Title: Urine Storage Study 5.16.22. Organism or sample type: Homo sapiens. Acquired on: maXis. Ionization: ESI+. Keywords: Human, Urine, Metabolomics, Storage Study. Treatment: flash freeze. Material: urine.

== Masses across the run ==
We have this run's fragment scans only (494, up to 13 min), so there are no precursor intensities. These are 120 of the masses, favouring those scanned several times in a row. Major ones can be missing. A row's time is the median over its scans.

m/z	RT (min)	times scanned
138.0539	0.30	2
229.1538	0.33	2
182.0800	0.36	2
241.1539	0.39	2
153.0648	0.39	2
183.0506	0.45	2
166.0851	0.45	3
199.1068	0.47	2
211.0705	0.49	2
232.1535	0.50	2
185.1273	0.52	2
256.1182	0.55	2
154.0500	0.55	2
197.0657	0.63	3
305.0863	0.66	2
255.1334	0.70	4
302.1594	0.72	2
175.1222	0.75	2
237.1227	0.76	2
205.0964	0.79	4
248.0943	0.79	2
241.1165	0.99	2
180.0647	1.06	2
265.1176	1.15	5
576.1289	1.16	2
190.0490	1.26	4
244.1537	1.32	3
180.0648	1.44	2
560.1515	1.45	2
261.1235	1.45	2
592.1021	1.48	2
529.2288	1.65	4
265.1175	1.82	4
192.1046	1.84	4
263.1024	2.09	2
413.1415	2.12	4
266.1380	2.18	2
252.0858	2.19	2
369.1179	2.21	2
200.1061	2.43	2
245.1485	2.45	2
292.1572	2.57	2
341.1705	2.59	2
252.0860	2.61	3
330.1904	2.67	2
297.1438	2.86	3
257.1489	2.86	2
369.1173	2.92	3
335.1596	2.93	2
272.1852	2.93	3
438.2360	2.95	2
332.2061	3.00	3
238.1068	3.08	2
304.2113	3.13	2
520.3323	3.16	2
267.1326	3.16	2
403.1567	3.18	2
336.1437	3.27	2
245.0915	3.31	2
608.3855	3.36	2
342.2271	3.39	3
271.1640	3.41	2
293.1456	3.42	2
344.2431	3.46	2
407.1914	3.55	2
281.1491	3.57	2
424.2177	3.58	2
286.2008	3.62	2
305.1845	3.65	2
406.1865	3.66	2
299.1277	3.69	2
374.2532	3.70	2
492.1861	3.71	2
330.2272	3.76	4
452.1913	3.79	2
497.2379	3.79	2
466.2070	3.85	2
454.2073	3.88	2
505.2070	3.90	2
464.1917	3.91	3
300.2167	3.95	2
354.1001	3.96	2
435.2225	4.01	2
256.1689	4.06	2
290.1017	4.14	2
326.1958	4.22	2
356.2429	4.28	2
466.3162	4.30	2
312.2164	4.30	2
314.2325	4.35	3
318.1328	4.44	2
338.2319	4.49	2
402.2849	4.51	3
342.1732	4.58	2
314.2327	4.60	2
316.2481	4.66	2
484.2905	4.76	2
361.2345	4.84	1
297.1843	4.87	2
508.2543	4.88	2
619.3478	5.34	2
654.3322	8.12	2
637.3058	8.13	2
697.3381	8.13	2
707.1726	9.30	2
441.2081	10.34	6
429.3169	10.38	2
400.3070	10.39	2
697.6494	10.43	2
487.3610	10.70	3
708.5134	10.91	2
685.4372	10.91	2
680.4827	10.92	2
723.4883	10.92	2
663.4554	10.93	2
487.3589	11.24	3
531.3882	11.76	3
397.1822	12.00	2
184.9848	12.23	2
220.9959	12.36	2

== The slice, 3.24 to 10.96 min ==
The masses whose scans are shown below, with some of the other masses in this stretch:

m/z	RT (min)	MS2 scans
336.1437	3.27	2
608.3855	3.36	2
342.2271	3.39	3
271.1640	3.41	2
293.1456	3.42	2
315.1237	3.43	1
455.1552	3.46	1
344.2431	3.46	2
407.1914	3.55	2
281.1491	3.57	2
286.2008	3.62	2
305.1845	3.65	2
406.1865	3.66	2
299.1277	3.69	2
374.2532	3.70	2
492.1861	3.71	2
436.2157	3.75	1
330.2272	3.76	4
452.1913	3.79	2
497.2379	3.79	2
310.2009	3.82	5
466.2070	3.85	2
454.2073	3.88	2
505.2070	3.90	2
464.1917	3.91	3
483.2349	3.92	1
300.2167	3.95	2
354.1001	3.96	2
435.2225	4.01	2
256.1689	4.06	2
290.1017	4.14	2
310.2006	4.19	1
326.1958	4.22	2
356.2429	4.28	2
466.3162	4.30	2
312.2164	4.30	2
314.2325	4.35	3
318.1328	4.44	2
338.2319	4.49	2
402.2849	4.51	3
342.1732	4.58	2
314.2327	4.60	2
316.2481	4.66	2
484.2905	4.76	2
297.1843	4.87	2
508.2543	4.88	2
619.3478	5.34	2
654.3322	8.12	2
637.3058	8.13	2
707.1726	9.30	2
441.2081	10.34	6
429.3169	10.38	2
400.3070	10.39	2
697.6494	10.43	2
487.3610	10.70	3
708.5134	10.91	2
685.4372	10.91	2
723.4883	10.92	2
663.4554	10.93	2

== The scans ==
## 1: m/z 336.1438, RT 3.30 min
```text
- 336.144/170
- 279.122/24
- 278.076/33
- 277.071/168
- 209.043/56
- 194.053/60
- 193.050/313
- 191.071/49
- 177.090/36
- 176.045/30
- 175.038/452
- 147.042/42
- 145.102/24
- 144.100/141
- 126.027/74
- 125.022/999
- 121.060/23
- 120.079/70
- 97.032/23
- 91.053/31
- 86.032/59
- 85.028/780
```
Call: Ion C17H22NO6+, likely [M+H]+ of C17H21NO6; structure open.
Fragment ions:
  85.028: C4H5O2+
  120.079: C8H10N+
  125.022: C6H5O3+
  144.100: C7H14NO2+
  147.042: C9H7O2+
  175.038: C10H7O3+
  209.043: C10H9O5+
  336.144: C17H22NO6+ precursor
Structure candidates for C17H21NO6 [M+H]+, most likely first:
  C[N+](C)(C)CC(CC(=O)[O-])OC(=O)c1ccc(Cc2ccco2)o1 (in silico) (17%)
  C[N+](C)(C)CC(CC(=O)[O-])OC(=O)C=CC=CC(=O)c1ccco1 (in silico) (3%)
  not listed (80%)

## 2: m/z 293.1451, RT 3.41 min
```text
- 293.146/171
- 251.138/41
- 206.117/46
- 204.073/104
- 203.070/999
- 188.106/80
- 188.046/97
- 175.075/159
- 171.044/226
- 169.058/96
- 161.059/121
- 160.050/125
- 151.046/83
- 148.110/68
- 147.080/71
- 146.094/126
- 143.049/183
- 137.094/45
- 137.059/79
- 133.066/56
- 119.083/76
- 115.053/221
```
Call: Ion C13H22N2NaO4+, likely [M+Na]+ of C13H22N2O4; structure open. Class: Carboxylic acids and derivatives. This scan alone may not settle the call.
Fragment ions:
  115.053: C9H7+
  137.059: C8H9O2+
  137.094: C9H13O+
  143.049: C10H7O+
  146.094: C10H12N+
  147.080: C10H11O+
  148.110: C10H14N+
  151.046: C5H8N2NaO2+
  161.059: C10H9O2+
  169.058: C5H10N2NaO3+
  175.075: C11H11O2+
  188.106: C12H14NO+
  206.117: C12H16NO2+
  251.138: C13H19N2O3+
  293.146: C13H22N2NaO4+ precursor

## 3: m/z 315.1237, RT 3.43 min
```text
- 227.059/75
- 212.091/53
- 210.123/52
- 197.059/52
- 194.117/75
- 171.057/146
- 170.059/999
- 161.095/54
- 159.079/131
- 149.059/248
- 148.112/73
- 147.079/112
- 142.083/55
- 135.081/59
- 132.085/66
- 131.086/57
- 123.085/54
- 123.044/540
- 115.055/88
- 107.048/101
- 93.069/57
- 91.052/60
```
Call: Best ion formula, uncertain: C18H19O5+. This spectrum alone may not be enough to confirm it.

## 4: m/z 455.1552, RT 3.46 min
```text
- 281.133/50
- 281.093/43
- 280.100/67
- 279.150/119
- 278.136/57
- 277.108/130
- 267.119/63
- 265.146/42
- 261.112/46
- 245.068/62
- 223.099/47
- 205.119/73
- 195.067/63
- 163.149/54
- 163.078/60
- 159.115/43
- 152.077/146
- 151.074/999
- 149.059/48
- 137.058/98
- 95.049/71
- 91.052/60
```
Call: Ion C22H24ClN6O3+, likely [M+H]+ of C22H23ClN6O3; structure open. This scan alone may not settle the call.
Fragment ions:
  91.052: C7H7+
  95.049: C6H7O+
  159.115: C12H15+
  223.099: C12H16ClN2+
  281.133: C11H17N6O3+

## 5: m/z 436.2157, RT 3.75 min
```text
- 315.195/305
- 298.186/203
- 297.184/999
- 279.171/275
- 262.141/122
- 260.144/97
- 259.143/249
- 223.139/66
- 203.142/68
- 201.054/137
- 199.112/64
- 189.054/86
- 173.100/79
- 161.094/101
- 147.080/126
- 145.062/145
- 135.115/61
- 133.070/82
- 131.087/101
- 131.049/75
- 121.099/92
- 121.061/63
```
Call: Unassigned.

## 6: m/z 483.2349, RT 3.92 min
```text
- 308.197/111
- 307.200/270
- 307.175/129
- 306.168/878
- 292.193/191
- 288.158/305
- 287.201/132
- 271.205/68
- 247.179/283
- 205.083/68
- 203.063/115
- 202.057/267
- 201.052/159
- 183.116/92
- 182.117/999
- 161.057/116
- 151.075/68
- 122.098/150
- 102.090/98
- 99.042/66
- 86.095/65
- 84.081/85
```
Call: Neutral losses: C6H8O6 to 307.200. Small ions: 86.095 C5H12N+, 84.081 C5H10N+.

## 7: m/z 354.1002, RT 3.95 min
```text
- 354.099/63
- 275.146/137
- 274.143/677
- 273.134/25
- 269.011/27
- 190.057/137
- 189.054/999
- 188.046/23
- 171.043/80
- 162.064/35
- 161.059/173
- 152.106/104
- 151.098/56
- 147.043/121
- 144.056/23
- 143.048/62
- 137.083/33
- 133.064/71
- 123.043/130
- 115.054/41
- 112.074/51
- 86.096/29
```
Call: Ion C16H20NO6S+, likely [M+H]+ of C16H19NO6S; structure open.
Fragment ions:
  112.074: C6H10NO+
  115.054: C9H7+
  123.043: C7H7O2+
  133.064: C9H9O+
  143.048: C10H7O+
  147.043: C9H7O2+
  152.106: C9H14NO+
  161.059: C10H9O2+
  171.043: C11H7O2+
  189.054: C11H9O3+
  274.143: C16H20NO3+ loss of SO3
  354.099: C16H20NO6S+ precursor
Structure candidates for C16H19NO6S [M+H]+, most likely first:
  O=C(C=CC=Cc1ccc(O)c(OS(=O)(=O)O)c1)N1CCCCC1 (in silico) (8%)
  O=C(C=CC=Cc1ccc(OS(=O)(=O)O)c(O)c1)N1CCCCC1 (in silico) (7%)
  not listed (85%)

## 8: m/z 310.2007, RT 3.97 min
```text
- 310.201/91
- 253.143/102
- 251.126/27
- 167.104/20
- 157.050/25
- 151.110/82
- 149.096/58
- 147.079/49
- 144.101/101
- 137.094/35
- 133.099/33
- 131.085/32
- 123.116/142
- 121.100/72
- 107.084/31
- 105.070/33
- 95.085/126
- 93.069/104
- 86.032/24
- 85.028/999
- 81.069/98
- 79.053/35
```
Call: CAR 10:3, C17H27NO4, [M+H]+; acylcarnitine by its class-specific fragments. Double-bond position and branching are not determined.
Fragment ions:
  81.069: C6H9+
  85.028: C4H5O2+
  93.069: C7H9+
  95.085: C7H11+
  121.100: C9H13+
  123.116: C9H15+
  144.101: C7H14NO2+
  147.079: C10H11O+
  149.096: C10H13O+
  151.110: C10H15O+
  253.143: C14H21O4+ loss of C3H7N
  310.201: C17H28NO4+ precursor

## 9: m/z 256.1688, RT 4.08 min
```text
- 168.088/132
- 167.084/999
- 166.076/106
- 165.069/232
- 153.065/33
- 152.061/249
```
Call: The ion is C17H22NO+. Class: Benzene and substituted derivatives.
Fragment ions:
  167.084: C13H11+ loss of C4H11NO

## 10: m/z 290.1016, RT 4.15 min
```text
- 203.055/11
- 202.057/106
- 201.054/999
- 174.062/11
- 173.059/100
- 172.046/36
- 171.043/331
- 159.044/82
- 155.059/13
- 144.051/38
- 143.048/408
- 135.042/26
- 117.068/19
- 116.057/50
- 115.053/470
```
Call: The ion is C15H16NO5+. Class: Carboxylic acids and derivatives.
Fragment ions:
  115.053: C9H7+
  143.048: C10H7O+
  159.044: C10H7O2+
  171.043: C11H7O2+
  173.059: C11H9O2+
  201.054: C12H9O3+ loss of C3H7NO2

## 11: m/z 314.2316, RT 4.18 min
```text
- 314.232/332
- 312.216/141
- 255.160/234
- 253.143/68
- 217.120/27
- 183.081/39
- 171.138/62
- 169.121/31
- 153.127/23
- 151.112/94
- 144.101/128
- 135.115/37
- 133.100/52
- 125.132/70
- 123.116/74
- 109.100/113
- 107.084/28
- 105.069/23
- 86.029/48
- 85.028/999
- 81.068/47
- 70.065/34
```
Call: Lipid: CAR 10:1 (C17H31NO4, [M+H]+). Double-bond position and branching are not determined.
Fragment ions:
  81.068: C6H9+
  85.028: C4H5O2+
  109.100: C8H13+
  123.116: C9H15+
  125.132: C9H17+
  133.100: C10H13+
  144.101: C7H14NO2+
  171.138: C10H19O2+
  314.232: C17H32NO4+ precursor

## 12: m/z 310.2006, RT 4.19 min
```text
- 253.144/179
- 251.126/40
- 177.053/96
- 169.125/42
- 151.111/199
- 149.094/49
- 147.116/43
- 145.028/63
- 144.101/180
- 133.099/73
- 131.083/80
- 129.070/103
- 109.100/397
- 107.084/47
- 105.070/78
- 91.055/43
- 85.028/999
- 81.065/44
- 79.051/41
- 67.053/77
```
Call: acylcarnitine; CAR 10:3; C17H27NO4; [M+H]+. The chain is known only by its carbons and double bonds.
Fragment ions:
  67.053: C5H7+
  85.028: C4H5O2+
  91.055: C7H7+
  105.070: C8H9+
  107.084: C8H11+
  109.100: C8H13+
  129.070: C10H9+
  144.101: C7H14NO2+
  145.028: C9H5O2+
  147.116: C11H15+
  149.094: C10H13O+
  151.111: C10H15O+
  251.126: C14H19O4+ loss of C3H9N

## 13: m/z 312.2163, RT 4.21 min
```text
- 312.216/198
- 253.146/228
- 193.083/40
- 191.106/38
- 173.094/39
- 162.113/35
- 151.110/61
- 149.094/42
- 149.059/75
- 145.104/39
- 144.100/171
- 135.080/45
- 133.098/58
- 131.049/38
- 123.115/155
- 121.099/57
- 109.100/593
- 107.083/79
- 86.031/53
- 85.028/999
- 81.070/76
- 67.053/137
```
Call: The ion is C17H30NO4+. Class: Fatty Acyls.
Fragment ions:
  67.053: C5H7+
  81.070: C6H9+
  85.028: C4H5O2+
  109.100: C8H13+
  123.115: C9H15+
  135.080: C9H11O+
  144.100: C7H14NO2+
  149.059: C9H9O2+
  149.094: C10H13O+
  151.110: C10H15O+
  312.216: C17H30NO4+ precursor

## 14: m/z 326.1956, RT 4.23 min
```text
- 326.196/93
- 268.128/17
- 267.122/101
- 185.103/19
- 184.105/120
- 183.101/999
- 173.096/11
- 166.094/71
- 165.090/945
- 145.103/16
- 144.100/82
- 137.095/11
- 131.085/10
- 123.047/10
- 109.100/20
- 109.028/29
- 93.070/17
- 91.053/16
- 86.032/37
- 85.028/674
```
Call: CAR 10:3;O, C17H27NO5, [M+H]+; acylcarnitine by its class-specific fragments.
Fragment ions:
  85.028: C4H5O2+
  144.100: C7H14NO2+
  165.090: C10H13O2+
  183.101: C10H15O3+
  267.122: C14H19O5+ loss of C3H9N
  326.196: C17H28NO5+ precursor

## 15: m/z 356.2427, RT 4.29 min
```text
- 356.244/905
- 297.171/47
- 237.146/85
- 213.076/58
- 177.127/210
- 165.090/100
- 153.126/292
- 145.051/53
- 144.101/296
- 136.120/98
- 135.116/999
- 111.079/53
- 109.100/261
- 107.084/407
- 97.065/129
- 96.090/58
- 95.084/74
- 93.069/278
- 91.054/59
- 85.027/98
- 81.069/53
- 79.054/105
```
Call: The ion is C19H34NO5+.
Fragment ions:
  79.054: C6H7+
  81.069: C6H9+
  85.027: C4H5O2+
  91.054: C7H7+
  93.069: C7H9+
  95.084: C7H11+
  97.065: C6H9O+
  107.084: C8H11+
  109.100: C8H13+
  111.079: C7H11O+
  135.116: C10H15+
  144.101: C7H14NO2+
  153.126: C10H17O+
  165.090: C10H13O2+
  177.127: C12H17O+
  237.146: C14H21O3+
  356.244: C19H34NO5+ precursor

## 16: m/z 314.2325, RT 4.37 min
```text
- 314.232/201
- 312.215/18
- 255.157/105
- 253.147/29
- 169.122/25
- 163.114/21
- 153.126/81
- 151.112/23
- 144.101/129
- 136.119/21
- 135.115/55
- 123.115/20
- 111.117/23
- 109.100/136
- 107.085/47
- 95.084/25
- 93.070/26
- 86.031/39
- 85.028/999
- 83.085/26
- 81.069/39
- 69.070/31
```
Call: [M+H]+ of CAR 10:1, C17H31NO4 (rule-based lipid annotation). The chain is known only by its carbons and double bonds.
Fragment ions:
  85.028: C4H5O2+
  107.085: C8H11+
  109.100: C8H13+
  135.115: C10H15+
  144.101: C7H14NO2+
  153.126: C10H17O+
  255.157: C14H23O4+ loss of C3H9N
  314.232: C17H32NO4+ precursor

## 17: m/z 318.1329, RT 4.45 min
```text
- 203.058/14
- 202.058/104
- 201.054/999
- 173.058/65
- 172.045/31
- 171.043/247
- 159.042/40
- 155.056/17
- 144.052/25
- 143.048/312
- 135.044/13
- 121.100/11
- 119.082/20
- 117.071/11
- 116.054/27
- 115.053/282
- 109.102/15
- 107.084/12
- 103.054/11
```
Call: The ion is C17H20NO5+.
Fragment ions:
  115.053: C9H7+
  143.048: C10H7O+
  159.042: C10H7O2+
  171.043: C11H7O2+
  173.058: C11H9O2+
  201.054: C12H9O3+

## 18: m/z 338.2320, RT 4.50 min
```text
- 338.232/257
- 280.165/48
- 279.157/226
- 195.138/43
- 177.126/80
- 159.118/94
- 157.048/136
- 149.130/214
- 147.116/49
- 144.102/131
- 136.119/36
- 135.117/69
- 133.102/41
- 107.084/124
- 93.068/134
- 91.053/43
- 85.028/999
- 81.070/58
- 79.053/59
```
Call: Level 3: CAR 12:3 | C19H31NO4 | [M+H]+. The chain is known only by its carbons and double bonds.
Fragment ions:
  79.053: C6H7+
  81.070: C6H9+
  85.028: C4H5O2+
  91.053: C7H7+
  93.068: C7H9+
  107.084: C8H11+
  135.117: C10H15+
  144.102: C7H14NO2+
  147.116: C11H15+
  149.130: C11H17+
  157.048: C7H9O4+
  177.126: C12H17O+
  279.157: C16H23O4+ loss of C3H9N
  338.232: C19H32NO4+ precursor

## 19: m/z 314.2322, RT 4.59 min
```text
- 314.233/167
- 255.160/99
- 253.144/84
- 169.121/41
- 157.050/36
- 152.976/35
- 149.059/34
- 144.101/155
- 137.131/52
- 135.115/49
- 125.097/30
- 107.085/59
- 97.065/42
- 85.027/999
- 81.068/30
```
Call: [M+H]+ of CAR 10:1, C17H31NO4 (rule-based lipid annotation).
Fragment ions:
  85.027: C4H5O2+
  97.065: C6H9O+
  107.085: C8H11+
  135.115: C10H15+
  137.131: C10H17+
  144.101: C7H14NO2+
  169.121: C10H17O2+
  314.233: C17H32NO4+ precursor

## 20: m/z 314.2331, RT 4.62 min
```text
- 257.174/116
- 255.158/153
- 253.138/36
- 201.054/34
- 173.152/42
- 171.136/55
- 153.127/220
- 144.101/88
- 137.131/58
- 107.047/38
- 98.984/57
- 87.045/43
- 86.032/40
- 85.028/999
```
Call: Lipid: CAR 10:1 (C17H31NO4, [M+H]+).
Fragment ions:
  85.028: C4H5O2+
  87.045: C4H7O2+
  137.131: C10H17+
  144.101: C7H14NO2+
  153.127: C10H17O+
  171.136: C10H19O2+
  173.152: C10H21O2+
  255.158: C14H23O4+ loss of C3H9N
  257.174: C14H25O4+ loss of C3H7N

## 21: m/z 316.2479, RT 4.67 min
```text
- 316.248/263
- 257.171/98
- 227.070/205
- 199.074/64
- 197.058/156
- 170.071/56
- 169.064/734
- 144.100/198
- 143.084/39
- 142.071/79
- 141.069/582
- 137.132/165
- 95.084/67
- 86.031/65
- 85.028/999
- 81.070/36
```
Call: [M+H]+ of CAR 10:0, C17H33NO4 (rule-based lipid annotation).
Fragment ions:
  85.028: C4H5O2+
  95.084: C7H11+
  137.132: C10H17+
  141.069: C11H9+
  144.100: C7H14NO2+
  257.171: C14H25O4+ loss of C3H9N
  316.248: C17H34NO4+ precursor

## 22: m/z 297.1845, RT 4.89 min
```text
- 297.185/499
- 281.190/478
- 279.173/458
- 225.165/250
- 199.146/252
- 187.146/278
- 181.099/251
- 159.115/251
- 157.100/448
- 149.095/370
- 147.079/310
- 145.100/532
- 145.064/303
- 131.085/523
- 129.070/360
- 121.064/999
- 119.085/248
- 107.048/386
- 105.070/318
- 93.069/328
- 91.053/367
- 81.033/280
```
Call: The ion is C20H25O2+.
Fragment ions:
  81.033: C5H5O+
  91.053: C7H7+
  93.069: C7H9+
  105.070: C8H9+
  107.048: C7H7O+
  119.085: C9H11+
  121.064: C8H9O+
  129.070: C10H9+
  131.085: C10H11+
  145.064: C10H9O+
  145.100: C11H13+
  147.079: C10H11O+
  149.095: C10H13O+
  157.100: C12H13+
  159.115: C12H15+
  181.099: C14H13+
  187.146: C14H19+
  199.146: C15H19+ loss of C5H6O2
  279.173: C20H23O+ loss of H2O
  297.185: C20H25O2+ precursor

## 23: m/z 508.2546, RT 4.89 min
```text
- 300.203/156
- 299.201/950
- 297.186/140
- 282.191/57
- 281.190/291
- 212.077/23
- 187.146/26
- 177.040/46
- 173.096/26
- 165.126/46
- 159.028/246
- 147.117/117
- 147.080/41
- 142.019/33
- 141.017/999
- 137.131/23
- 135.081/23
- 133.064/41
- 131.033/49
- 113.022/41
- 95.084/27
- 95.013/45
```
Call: Ion C26H38NO9+, likely [M+NH4]+ of C26H34O9; structure open.
Fragment ions:
  95.013: C5H3O2+
  113.022: C5H5O3+
  131.033: C5H7O4+
  133.064: C9H9O+
  141.017: C6H5O4+
  147.080: C10H11O+
  147.117: C11H15+
  159.028: C6H7O5+
  165.126: C11H17O+
  281.190: C20H25O+
  299.201: C20H27O2+

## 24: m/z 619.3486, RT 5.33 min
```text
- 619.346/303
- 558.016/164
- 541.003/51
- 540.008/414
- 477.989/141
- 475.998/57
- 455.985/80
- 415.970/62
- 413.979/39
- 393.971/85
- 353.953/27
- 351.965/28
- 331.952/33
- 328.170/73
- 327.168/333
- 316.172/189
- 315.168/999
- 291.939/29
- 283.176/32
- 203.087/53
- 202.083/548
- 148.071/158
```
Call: Tentatively Stercobilinogen, CCC1C(=O)NC(Cc2[nH]c(Cc3[nH]c(CC4NC(=O)C(C)C4CC)c(C)c3CCC(=O)O)c(CCC(=O)O)c2C)C1C (C33H48N4O6, [M+Na]+). This scan alone may not settle the call.
Structure candidates for C33H48N4O6 [M+Na]+, most likely first:
  Stercobilinogen, CCC1C(=O)NC(Cc2[nH]c(Cc3[nH]c(CC4NC(=O)C(C)C4CC)c(C)c3CCC(=O)O)c(CCC(=O)O)c2C)C1C (61%)
  not listed (39%)

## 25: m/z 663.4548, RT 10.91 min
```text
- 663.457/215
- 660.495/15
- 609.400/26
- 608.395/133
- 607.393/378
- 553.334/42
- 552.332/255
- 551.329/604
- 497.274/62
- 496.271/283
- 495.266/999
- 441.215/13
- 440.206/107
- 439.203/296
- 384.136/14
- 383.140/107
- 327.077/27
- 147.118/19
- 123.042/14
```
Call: Neutral formula C42H63O4P ([M+H]+); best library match Tris(2,4-di-tert-butylphenyl)phosphate, SMILES CC(C)(C)c1ccc(OP(=O)(Oc2ccc(C(C)(C)C)cc2C(C)(C)C)Oc2ccc(C(C)(C)C)cc2C(C)(C)C)c(C(C)(C)C)c1. Isomers are not excluded. Class: Organic phosphoric acids and derivatives.
Fragment ions:
  383.140: C22H24O4P+
  439.203: C26H32O4P+
  441.215: C26H34O4P+
  495.266: C30H40O4P+
  551.329: C34H48O4P+

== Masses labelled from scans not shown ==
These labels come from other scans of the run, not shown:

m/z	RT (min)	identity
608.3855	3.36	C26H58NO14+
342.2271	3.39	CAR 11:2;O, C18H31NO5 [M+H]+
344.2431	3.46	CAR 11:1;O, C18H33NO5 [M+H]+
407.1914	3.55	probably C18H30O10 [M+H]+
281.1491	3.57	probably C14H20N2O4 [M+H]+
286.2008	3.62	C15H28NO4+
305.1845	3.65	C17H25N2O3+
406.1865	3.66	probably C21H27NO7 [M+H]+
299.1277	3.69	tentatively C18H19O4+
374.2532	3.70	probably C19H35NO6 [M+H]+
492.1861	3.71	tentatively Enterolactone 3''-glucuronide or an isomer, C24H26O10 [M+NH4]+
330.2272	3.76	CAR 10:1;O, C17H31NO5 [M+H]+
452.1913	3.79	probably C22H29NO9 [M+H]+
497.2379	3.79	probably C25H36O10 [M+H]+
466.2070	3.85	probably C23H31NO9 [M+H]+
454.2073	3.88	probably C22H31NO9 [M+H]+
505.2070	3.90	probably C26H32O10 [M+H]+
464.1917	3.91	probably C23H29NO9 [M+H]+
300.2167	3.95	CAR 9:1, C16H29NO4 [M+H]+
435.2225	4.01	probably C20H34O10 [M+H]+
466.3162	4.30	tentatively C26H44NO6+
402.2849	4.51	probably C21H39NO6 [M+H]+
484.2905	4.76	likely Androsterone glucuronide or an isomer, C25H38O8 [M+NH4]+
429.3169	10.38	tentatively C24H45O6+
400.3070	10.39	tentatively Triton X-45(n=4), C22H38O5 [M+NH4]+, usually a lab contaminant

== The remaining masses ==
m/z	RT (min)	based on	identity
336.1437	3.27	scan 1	probably C17H21NO6 [M+H]+
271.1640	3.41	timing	probably [M+H]+ of the molecule that gives 293.1456 (C13H22N2O4)
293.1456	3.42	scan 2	probably C13H22N2O4 [M+Na]+
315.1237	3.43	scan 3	tentatively C18H19O5+
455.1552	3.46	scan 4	probably C22H23ClN6O3 [M+H]+
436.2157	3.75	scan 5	unlabelled
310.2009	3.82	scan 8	CAR 10:3, C17H27NO4 [M+H]+
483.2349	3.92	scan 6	unlabelled
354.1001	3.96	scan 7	probably C16H19NO6S [M+H]+
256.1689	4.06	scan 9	C17H22NO+
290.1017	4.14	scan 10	C15H16NO5+
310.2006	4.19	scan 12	CAR 10:3, C17H27NO4 [M+H]+
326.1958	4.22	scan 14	CAR 10:3;O, C17H27NO5 [M+H]+
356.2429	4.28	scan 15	C19H34NO5+
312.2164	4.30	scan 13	C17H30NO4+
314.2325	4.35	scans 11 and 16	CAR 10:1, C17H31NO4 [M+H]+
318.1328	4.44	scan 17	C17H20NO5+
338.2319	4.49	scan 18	CAR 12:3, C19H31NO4 [M+H]+
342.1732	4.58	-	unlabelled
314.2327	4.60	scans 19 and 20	CAR 10:1, C17H31NO4 [M+H]+
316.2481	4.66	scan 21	CAR 10:0, C17H33NO4 [M+H]+
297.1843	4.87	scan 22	C20H25O2+
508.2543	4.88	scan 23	probably C26H34O9 [M+NH4]+
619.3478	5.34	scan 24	tentatively Stercobilinogen, C33H48N4O6 [M+Na]+
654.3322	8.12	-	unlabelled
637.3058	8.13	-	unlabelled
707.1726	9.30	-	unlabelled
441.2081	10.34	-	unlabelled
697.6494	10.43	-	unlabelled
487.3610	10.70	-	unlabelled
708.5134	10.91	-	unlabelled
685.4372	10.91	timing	probably [M+Na]+ of the molecule that gives 663.4554 (putatively Tris(2,4-di-tert-butylphenyl)phosphate), usually a lab contaminant
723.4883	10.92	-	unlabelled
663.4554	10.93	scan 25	putatively Tris(2,4-di-tert-butylphenyl)phosphate, C42H63O4P [M+H]+, usually a lab contaminant

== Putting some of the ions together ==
- At 3.42 min, 2 masses probably come from one molecule, C13H22N2O4: 293.1456 [M+Na]+ and 271.1640 [M+H]+.
- At 10.93 min, 2 masses probably come from one molecule, putatively Tris(2,4-di-tert-butylphenyl)phosphate (C42H63O4P), usually a lab contaminant: 663.4554 [M+H]+ and 685.4372 [M+Na]+.